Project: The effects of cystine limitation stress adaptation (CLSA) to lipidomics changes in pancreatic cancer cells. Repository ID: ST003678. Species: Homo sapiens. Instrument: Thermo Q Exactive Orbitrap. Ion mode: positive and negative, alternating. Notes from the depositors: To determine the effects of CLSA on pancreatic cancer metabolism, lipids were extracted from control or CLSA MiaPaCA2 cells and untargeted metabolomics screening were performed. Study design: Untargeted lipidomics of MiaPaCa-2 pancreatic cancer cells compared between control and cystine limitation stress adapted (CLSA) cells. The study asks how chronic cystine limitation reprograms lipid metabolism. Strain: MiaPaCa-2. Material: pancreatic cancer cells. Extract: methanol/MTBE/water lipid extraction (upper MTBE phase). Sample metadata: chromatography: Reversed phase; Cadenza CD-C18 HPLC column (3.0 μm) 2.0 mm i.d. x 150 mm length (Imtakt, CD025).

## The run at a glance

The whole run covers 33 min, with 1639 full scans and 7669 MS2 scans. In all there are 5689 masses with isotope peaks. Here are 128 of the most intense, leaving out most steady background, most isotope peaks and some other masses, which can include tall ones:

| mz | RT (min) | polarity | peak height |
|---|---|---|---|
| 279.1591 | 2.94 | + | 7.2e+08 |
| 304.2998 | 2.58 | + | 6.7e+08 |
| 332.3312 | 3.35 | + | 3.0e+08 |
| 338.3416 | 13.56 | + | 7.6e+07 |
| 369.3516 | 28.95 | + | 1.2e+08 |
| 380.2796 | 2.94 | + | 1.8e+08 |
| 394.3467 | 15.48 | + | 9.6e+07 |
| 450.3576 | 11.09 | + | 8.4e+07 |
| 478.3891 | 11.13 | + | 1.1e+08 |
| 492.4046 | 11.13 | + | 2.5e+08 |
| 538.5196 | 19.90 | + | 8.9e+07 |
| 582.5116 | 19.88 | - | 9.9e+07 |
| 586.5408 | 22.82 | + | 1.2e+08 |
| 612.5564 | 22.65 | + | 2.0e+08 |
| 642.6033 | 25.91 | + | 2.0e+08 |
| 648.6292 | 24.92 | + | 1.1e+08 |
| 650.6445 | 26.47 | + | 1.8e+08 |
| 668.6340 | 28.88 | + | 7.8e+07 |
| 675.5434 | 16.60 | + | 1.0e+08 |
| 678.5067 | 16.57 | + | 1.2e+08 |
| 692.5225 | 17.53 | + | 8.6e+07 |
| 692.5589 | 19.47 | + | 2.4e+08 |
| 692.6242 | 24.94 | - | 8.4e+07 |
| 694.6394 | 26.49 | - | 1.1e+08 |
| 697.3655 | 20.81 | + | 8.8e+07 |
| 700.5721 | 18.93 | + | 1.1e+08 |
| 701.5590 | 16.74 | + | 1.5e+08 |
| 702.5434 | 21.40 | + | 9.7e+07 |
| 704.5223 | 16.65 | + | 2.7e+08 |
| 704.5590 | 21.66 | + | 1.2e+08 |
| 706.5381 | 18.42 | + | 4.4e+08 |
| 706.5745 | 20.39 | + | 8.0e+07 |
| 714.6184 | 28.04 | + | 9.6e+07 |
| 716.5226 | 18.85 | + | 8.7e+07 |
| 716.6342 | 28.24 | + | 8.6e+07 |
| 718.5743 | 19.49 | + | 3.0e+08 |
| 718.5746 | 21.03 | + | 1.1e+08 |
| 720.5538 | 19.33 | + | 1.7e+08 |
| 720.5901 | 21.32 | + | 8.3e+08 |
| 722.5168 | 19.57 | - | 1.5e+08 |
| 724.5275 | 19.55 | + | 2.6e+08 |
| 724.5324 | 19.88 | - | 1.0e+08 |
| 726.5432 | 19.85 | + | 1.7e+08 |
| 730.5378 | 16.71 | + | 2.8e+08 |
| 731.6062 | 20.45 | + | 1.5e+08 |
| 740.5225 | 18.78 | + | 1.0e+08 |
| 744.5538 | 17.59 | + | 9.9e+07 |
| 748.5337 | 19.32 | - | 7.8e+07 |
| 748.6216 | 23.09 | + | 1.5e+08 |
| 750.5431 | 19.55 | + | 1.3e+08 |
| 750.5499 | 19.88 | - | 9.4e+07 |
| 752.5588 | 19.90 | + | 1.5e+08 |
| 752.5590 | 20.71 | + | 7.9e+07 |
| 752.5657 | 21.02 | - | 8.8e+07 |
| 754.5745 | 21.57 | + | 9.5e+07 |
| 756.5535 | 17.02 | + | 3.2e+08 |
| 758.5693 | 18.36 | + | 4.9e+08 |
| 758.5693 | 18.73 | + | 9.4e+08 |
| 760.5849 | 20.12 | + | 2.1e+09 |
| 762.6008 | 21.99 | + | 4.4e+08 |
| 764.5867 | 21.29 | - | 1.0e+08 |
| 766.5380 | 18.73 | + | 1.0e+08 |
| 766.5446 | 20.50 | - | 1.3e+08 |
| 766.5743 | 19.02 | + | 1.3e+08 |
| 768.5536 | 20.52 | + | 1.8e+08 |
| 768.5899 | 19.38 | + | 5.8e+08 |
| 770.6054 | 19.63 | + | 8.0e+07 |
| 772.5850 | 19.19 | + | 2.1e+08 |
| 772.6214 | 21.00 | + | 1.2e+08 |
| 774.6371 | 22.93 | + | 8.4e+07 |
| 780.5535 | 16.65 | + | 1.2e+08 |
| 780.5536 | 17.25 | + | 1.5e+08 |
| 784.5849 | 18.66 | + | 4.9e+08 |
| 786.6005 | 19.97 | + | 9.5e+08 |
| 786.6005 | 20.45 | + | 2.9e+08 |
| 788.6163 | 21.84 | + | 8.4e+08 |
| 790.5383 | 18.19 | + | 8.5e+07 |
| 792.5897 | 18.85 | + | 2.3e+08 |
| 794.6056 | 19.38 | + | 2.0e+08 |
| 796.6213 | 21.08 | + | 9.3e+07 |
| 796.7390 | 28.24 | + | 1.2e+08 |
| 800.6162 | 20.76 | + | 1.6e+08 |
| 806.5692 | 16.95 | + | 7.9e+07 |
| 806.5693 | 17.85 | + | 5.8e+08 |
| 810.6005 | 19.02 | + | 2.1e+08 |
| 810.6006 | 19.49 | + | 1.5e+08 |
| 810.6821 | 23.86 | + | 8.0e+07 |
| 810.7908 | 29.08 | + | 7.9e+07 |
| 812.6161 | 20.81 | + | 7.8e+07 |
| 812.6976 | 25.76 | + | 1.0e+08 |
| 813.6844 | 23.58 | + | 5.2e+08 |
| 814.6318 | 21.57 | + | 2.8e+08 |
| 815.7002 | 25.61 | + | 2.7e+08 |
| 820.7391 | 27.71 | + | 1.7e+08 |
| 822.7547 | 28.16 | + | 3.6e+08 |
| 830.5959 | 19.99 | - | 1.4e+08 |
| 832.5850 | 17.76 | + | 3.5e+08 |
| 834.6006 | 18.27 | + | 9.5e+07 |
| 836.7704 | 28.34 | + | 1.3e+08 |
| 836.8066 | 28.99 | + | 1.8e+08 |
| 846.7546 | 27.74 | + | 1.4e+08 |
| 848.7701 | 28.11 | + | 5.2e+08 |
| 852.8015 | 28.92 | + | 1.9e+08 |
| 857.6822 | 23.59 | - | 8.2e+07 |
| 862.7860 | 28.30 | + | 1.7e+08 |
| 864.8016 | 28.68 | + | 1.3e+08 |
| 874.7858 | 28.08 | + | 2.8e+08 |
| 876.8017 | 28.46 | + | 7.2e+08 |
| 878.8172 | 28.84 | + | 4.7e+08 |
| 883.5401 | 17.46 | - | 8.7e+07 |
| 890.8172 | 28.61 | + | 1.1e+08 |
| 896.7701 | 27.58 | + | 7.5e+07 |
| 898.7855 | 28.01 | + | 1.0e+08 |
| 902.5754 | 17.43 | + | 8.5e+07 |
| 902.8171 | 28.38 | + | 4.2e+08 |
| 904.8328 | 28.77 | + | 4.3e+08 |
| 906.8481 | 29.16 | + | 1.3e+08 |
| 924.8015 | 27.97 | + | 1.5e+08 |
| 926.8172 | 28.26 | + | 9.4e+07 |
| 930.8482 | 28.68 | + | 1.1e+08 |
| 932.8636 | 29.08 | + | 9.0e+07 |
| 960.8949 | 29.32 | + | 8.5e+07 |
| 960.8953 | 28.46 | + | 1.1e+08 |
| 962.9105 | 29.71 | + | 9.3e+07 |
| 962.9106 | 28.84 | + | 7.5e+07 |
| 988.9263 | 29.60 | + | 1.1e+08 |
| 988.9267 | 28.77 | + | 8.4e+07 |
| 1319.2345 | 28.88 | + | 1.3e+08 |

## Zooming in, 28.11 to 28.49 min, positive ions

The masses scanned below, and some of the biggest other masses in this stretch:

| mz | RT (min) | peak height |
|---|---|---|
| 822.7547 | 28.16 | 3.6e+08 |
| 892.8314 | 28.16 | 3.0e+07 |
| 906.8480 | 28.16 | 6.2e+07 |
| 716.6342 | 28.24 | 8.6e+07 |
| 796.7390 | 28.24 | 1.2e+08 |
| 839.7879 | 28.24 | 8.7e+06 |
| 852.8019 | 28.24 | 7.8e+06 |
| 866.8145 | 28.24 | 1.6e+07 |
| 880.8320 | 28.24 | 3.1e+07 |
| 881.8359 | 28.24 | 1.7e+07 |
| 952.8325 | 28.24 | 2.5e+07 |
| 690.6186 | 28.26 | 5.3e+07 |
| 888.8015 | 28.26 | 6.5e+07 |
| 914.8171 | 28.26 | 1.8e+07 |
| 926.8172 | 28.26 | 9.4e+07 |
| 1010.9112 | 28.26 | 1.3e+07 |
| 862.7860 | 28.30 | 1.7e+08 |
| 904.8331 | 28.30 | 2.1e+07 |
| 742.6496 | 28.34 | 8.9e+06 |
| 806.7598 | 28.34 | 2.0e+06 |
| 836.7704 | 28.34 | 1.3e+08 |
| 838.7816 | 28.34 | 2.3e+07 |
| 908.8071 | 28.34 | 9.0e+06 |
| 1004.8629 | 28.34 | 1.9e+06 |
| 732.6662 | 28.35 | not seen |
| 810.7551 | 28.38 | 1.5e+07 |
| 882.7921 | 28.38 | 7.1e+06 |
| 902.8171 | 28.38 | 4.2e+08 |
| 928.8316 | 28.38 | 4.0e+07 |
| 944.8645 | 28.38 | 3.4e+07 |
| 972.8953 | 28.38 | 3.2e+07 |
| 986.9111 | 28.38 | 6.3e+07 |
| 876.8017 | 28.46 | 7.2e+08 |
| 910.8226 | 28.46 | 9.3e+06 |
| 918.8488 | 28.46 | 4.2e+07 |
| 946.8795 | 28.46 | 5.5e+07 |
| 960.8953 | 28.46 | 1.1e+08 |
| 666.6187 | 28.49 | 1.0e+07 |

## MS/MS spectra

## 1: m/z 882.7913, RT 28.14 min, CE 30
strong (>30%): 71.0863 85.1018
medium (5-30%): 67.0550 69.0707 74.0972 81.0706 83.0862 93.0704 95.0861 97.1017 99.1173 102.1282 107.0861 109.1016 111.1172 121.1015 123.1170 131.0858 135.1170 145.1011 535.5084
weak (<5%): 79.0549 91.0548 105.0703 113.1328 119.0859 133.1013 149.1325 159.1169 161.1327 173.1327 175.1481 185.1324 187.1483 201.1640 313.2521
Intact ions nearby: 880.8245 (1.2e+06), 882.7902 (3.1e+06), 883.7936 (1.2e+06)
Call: C57H104NO5+; most likely C57H100O5 as [M+NH4]+. No structure assigned. Confidence 0.95. Class: Glycerolipids.
Peaks:
- 67.0550 C5H7+
- 69.0707 C5H9+
- 71.0863 C5H11+
- 79.0549 C6H7+
- 81.0706 C6H9+
- 83.0862 C6H11+
- 85.1018 C6H13+
- 91.0548 C7H7+
- 93.0704 C7H9+
- 95.0861 C7H11+
- 97.1017 C7H13+
- 99.1173 C7H15+
- 107.0861 C8H11+
- 109.1016 C8H13+
- 111.1172 C8H15+
- 119.0859 C9H11+
- 121.1015 C9H13+
- 123.1170 C9H15+
- 131.0858 C10H11+
- 135.1170 C10H15+
- 145.1011 C11H13+
- 159.1169 C12H15+
- 535.5084 C35H67O3+

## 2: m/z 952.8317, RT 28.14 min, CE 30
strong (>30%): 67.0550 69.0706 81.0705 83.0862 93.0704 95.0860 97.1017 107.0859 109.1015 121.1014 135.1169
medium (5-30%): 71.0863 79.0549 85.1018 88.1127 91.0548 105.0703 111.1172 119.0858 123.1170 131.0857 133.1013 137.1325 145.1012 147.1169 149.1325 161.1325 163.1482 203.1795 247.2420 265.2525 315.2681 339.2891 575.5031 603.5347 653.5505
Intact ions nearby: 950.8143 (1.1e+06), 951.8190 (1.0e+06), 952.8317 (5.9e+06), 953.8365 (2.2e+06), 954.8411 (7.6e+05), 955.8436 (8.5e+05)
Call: Tentative composition C61H110NO6+.
Peaks:
- 67.0550 C5H7+
- 69.0706 C5H9+
- 71.0863 C5H11+
- 79.0549 C6H7+
- 81.0705 C6H9+
- 83.0862 C6H11+
- 85.1018 C6H13+
- 91.0548 C7H7+
- 93.0704 C7H9+
- 95.0860 C7H11+
- 97.1017 C7H13+
- 105.0703 C8H9+
- 107.0859 C8H11+
- 109.1015 C8H13+
- 111.1172 C8H15+
- 119.0858 C9H11+
- 121.1014 C9H13+
- 123.1170 C9H15+
- 131.0857 C10H11+
- 133.1013 C10H13+
- 135.1169 C10H15+
- 137.1325 C10H17+
- 145.1012 C11H13+
- 147.1169 C11H15+
- 149.1325 C11H17+
- 161.1325 C12H17+
- 163.1482 C12H19+
- 203.1795 C15H23+
- 247.2420 C18H31+
- 265.2525 C18H33O+
- 315.2681 C22H35O+
- 339.2891 C21H39O3+
- 575.5031 C37H67O4+
- 603.5347 C39H71O4+
- 653.5505 C43H73O4+

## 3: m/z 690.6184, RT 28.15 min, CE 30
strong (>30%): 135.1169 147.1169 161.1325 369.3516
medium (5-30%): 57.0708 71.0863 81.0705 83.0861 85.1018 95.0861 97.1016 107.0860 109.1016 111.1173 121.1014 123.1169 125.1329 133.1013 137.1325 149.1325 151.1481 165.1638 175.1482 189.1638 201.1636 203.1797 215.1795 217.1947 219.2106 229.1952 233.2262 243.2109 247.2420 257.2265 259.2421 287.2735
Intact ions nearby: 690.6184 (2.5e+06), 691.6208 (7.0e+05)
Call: Lipid: CE 20:4 (C47H76O2, [M+NH4]+).
Peaks:
- 57.0708 C4H9+
- 71.0863 C5H11+
- 81.0705 C6H9+
- 83.0861 C6H11+
- 85.1018 C6H13+
- 95.0861 C7H11+
- 97.1016 C7H13+
- 107.0860 C8H11+
- 109.1016 C8H13+
- 111.1173 C8H15+
- 121.1014 C9H13+
- 123.1169 C9H15+
- 125.1329 C9H17+
- 133.1013 C10H13+
- 135.1169 C10H15+
- 137.1325 C10H17+
- 147.1169 C11H15+
- 149.1325 C11H17+
- 151.1481 C11H19+
- 161.1325 C12H17+
- 165.1638 C12H21+
- 175.1482 C13H19+
- 189.1638 C14H21+
- 201.1636 C15H21+
- 203.1797 C15H23+
- 215.1795 C16H23+
- 217.1947 C16H25+
- 219.2106 C16H27+
- 229.1952 C17H25+
- 233.2262 C17H29+
- 243.2109 C18H27+
- 247.2420 C18H31+
- 257.2265 C19H29+
- 259.2421 C19H31+
- 287.2735 C21H35+
- 369.3516 C27H45+

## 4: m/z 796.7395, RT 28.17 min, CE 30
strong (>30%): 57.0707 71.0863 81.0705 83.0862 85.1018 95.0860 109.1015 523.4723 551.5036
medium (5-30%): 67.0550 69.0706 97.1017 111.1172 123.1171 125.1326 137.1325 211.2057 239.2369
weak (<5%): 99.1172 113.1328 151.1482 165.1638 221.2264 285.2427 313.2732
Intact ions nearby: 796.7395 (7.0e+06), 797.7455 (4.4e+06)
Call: Level 3: TG 46:0 | C49H94O6 | [M+NH4]+.
Peaks:
- 57.0707 C4H9+
- 67.0550 C5H7+
- 69.0706 C5H9+
- 71.0863 C5H11+
- 81.0705 C6H9+
- 83.0862 C6H11+
- 85.1018 C6H13+
- 95.0860 C7H11+
- 97.1017 C7H13+
- 99.1172 C7H15+
- 109.1015 C8H13+
- 111.1172 C8H15+
- 123.1171 C9H15+
- 125.1326 C9H17+
- 137.1325 C10H17+
- 151.1482 C11H19+
- 211.2057 C14H27O+
- 221.2264 C16H29+
- 239.2369 C16H31O+
- 523.4723 C33H63O4+
- 551.5036 C35H67O4+

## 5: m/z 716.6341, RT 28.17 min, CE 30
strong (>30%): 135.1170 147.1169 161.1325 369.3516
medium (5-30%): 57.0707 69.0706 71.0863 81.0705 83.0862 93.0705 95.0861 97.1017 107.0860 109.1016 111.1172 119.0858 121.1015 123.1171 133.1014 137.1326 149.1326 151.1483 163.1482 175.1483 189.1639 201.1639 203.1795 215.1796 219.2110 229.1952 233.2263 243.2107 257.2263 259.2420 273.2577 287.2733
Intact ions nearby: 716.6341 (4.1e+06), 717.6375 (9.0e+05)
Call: cholesteryl ester; CE 22:5; C49H78O2; [M+NH4]+.
Peaks:
- 57.0707 C4H9+
- 69.0706 C5H9+
- 71.0863 C5H11+
- 81.0705 C6H9+
- 83.0862 C6H11+
- 93.0705 C7H9+
- 95.0861 C7H11+
- 97.1017 C7H13+
- 107.0860 C8H11+
- 109.1016 C8H13+
- 111.1172 C8H15+
- 119.0858 C9H11+
- 121.1015 C9H13+
- 123.1171 C9H15+
- 133.1014 C10H13+
- 135.1170 C10H15+
- 137.1326 C10H17+
- 147.1169 C11H15+
- 149.1326 C11H17+
- 151.1483 C11H19+
- 161.1325 C12H17+
- 163.1482 C12H19+
- 175.1483 C13H19+
- 189.1639 C14H21+
- 201.1639 C15H21+
- 203.1795 C15H23+
- 215.1796 C16H23+
- 219.2110 C16H27+
- 229.1952 C17H25+
- 233.2263 C17H29+
- 243.2107 C18H27+
- 257.2263 C19H29+
- 259.2420 C19H31+
- 273.2577 C20H33+
- 287.2733 C21H35+
- 369.3516 C27H45+

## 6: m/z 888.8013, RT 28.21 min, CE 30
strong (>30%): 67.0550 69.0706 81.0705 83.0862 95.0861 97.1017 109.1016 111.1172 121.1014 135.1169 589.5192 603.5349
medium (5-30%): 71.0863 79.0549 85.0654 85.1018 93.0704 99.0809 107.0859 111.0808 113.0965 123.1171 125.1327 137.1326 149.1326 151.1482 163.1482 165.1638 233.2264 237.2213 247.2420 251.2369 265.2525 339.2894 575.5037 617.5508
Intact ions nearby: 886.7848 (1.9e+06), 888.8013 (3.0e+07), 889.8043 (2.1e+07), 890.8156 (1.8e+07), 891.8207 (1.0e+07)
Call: [M+NH4]+ of TG 53:3, C56H102O6 (rule-based lipid annotation). Only the total of carbons and double bonds is known.
Peaks:
- 67.0550 C5H7+
- 69.0706 C5H9+
- 71.0863 C5H11+
- 79.0549 C6H7+
- 81.0705 C6H9+
- 83.0862 C6H11+
- 85.0654 C5H9O+
- 85.1018 C6H13+
- 93.0704 C7H9+
- 95.0861 C7H11+
- 97.1017 C7H13+
- 99.0809 C6H11O+
- 107.0859 C8H11+
- 109.1016 C8H13+
- 111.0808 C7H11O+
- 111.1172 C8H15+
- 113.0965 C7H13O+
- 121.1014 C9H13+
- 123.1171 C9H15+
- 125.1327 C9H17+
- 135.1169 C10H15+
- 137.1326 C10H17+
- 149.1326 C11H17+
- 151.1482 C11H19+
- 163.1482 C12H19+
- 165.1638 C12H21+
- 233.2264 C17H29+
- 237.2213 C16H29O+
- 247.2420 C18H31+
- 251.2369 C17H31O+
- 265.2525 C18H33O+
- 339.2894 C21H39O3+
- 575.5037 C37H67O4+
- 589.5192 C38H69O4+
- 603.5349 C39H71O4+
- 617.5508 C40H73O4+

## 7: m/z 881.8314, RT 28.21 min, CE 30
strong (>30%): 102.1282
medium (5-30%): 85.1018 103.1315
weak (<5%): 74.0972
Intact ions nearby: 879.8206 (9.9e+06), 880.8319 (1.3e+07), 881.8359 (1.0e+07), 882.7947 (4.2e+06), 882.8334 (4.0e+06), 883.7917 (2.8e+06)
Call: Tentative composition C55H110NO6+. What was isolated is the M+1 isotope of that ion. Confidence 0.84.

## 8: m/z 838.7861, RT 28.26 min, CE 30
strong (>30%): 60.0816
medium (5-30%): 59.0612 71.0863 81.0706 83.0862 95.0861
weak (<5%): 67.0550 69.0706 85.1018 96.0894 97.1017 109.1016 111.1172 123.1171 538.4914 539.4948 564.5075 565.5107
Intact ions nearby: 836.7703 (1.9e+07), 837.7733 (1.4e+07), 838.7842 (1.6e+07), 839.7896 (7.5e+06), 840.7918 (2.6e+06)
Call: Ion formula C52H104NO6+; adduct and structure open. Confidence 0.96. Class: Glycerolipids.
Peaks:
- 71.0863 C5H11+
- 81.0706 C6H9+
- 83.0862 C6H11+
- 95.0861 C7H11+
- 97.1017 C7H13+
- 109.1016 C8H13+

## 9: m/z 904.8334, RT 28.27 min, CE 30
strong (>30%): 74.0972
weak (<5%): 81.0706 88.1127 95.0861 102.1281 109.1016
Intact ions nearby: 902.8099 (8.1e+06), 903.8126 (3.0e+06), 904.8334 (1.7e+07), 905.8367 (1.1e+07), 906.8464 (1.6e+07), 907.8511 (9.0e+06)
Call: Tentative composition C57H110NO6+. Confidence 0.83.

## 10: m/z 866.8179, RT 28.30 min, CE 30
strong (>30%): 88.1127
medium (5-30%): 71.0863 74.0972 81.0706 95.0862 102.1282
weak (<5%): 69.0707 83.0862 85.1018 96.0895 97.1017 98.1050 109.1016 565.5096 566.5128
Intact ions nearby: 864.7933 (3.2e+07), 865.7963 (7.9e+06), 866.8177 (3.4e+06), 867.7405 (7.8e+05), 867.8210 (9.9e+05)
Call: Ion formula C54H108NO6+; adduct and structure open. Confidence 0.97. Class: Glycerolipids.
Peaks:
- 71.0863 C5H11+
- 81.0706 C6H9+
- 83.0862 C6H11+
- 95.0862 C7H11+

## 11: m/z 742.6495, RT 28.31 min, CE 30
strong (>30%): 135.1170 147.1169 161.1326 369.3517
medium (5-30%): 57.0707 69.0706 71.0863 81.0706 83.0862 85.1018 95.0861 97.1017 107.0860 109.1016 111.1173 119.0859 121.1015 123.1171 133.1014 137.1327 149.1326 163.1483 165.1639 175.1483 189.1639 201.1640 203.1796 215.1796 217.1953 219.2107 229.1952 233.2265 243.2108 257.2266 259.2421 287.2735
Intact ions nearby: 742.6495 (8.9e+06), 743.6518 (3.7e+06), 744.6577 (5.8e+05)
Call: Fragments are those of a cholesteryl ester. Mass fits CE 24:6, C51H80O2, as [M+NH4]+.
Peaks:
- 57.0707 C4H9+
- 69.0706 C5H9+
- 71.0863 C5H11+
- 81.0706 C6H9+
- 83.0862 C6H11+
- 85.1018 C6H13+
- 95.0861 C7H11+
- 97.1017 C7H13+
- 107.0860 C8H11+
- 109.1016 C8H13+
- 111.1173 C8H15+
- 119.0859 C9H11+
- 121.1015 C9H13+
- 123.1171 C9H15+
- 133.1014 C10H13+
- 135.1170 C10H15+
- 137.1327 C10H17+
- 147.1169 C11H15+
- 149.1326 C11H17+
- 161.1326 C12H17+
- 163.1483 C12H19+
- 165.1639 C12H21+
- 175.1483 C13H19+
- 189.1639 C14H21+
- 201.1640 C15H21+
- 203.1796 C15H23+
- 215.1796 C16H23+
- 217.1953 C16H25+
- 219.2107 C16H27+
- 229.1952 C17H25+
- 233.2265 C17H29+
- 243.2108 C18H27+
- 257.2266 C19H29+
- 259.2421 C19H31+
- 287.2735 C21H35+
- 369.3517 C27H45+

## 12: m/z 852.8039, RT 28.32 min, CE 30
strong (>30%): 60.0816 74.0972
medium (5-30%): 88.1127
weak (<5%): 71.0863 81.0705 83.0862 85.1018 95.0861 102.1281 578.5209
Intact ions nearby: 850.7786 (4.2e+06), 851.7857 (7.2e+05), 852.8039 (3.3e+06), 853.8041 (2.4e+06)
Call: Ion formula C53H106NO6+; adduct and structure open. Confidence 0.98. Class: Glycerolipids.
Peaks:
- 71.0863 C5H11+

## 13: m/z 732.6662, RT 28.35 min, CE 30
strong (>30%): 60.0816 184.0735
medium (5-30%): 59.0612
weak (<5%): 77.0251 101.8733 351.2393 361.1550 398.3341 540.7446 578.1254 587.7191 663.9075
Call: Low-mass fragments fit 60.0816 C3H10N+, 59.0612 C2H7N2+. Formula: undetermined. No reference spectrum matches.

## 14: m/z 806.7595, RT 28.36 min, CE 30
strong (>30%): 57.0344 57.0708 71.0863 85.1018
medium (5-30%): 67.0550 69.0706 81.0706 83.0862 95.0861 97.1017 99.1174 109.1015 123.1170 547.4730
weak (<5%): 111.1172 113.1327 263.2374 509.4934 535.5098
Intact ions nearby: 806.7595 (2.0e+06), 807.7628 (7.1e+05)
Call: C51H100NO5+; most likely C51H96O5 as [M+NH4]+. No structure assigned. Confidence 0.92. Class: Glycerolipids.
Peaks:
- 57.0344 C3H5O+
- 57.0708 C4H9+
- 67.0550 C5H7+
- 69.0706 C5H9+
- 71.0863 C5H11+
- 81.0706 C6H9+
- 83.0862 C6H11+
- 85.1018 C6H13+
- 95.0861 C7H11+
- 97.1017 C7H13+
- 99.1174 C7H15+
- 109.1015 C8H13+
- 111.1172 C8H15+
- 123.1170 C9H15+
- 509.4934 C33H65O3+

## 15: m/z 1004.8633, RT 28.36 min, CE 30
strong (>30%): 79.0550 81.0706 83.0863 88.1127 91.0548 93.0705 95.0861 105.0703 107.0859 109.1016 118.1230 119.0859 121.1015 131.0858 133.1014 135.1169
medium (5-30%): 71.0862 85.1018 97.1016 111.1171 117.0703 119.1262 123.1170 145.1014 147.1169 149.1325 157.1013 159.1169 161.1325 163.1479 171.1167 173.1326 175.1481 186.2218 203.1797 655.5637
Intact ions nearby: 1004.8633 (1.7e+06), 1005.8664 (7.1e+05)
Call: Ion formula C65H114NO6+; adduct and structure open. Confidence 0.98. Class: Glycerolipids.
Peaks:
- 71.0862 C5H11+
- 79.0550 C6H7+
- 81.0706 C6H9+
- 83.0863 C6H11+
- 85.1018 C6H13+
- 91.0548 C7H7+
- 93.0705 C7H9+
- 95.0861 C7H11+
- 97.1016 C7H13+
- 105.0703 C8H9+
- 107.0859 C8H11+
- 109.1016 C8H13+
- 111.1171 C8H15+
- 117.0703 C9H9+
- 119.0859 C9H11+
- 121.1015 C9H13+
- 123.1170 C9H15+
- 131.0858 C10H11+
- 133.1014 C10H13+
- 135.1169 C10H15+
- 145.1014 C11H13+
- 147.1169 C11H15+
- 149.1325 C11H17+
- 157.1013 C12H13+
- 159.1169 C12H15+
- 161.1325 C12H17+
- 163.1479 C12H19+
- 171.1167 C13H15+
- 173.1326 C13H17+
- 175.1481 C13H19+
- 186.2218 C12H28N+
- 203.1797 C15H23+
- 655.5637 C43H75O4+

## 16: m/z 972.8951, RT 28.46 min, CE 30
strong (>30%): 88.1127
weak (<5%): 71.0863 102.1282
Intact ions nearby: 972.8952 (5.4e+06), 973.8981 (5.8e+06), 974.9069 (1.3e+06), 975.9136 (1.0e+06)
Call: Tentative composition C62H118NO6+. Confidence 0.88. Class: Glycerolipids.

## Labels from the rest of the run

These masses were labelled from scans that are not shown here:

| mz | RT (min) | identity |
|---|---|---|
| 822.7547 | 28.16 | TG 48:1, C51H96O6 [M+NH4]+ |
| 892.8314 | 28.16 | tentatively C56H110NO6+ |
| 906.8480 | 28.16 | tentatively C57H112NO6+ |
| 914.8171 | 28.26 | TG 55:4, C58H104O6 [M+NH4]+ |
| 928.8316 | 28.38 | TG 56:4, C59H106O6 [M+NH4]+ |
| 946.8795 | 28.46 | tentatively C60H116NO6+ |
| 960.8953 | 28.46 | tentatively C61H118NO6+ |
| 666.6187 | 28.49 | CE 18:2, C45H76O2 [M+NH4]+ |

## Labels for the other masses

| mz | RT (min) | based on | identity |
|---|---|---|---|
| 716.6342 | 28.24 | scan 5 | CE 22:5, C49H78O2 [M+NH4]+ |
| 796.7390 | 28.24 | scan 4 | TG 46:0, C49H94O6 [M+NH4]+ |
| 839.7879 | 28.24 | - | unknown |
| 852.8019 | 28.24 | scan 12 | C53H106NO6+ |
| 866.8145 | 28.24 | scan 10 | C54H108NO6+ |
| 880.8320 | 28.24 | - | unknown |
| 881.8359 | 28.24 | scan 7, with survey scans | probably an isotope peak of 880.8320 |
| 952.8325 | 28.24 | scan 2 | tentatively C61H110NO6+ |
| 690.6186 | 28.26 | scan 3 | CE 20:4, C47H76O2 [M+NH4]+ |
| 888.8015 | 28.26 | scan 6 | TG 53:3, C56H102O6 [M+NH4]+ |
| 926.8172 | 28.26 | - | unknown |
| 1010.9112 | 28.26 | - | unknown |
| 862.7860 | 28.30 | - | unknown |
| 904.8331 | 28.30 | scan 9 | tentatively C57H110NO6+ |
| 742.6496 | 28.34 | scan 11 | CE 24:6, C51H80O2 [M+NH4]+ |
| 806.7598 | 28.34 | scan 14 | probably C51H96O5 [M+NH4]+ |
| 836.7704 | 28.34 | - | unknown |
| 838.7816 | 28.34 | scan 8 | C52H104NO6+ |
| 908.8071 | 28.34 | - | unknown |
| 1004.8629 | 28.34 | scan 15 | C65H114NO6+ |
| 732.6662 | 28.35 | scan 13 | unknown |
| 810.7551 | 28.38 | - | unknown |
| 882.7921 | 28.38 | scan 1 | probably C57H100O5 [M+NH4]+ |
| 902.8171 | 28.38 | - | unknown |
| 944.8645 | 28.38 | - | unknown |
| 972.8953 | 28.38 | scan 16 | tentatively C62H118NO6+ |
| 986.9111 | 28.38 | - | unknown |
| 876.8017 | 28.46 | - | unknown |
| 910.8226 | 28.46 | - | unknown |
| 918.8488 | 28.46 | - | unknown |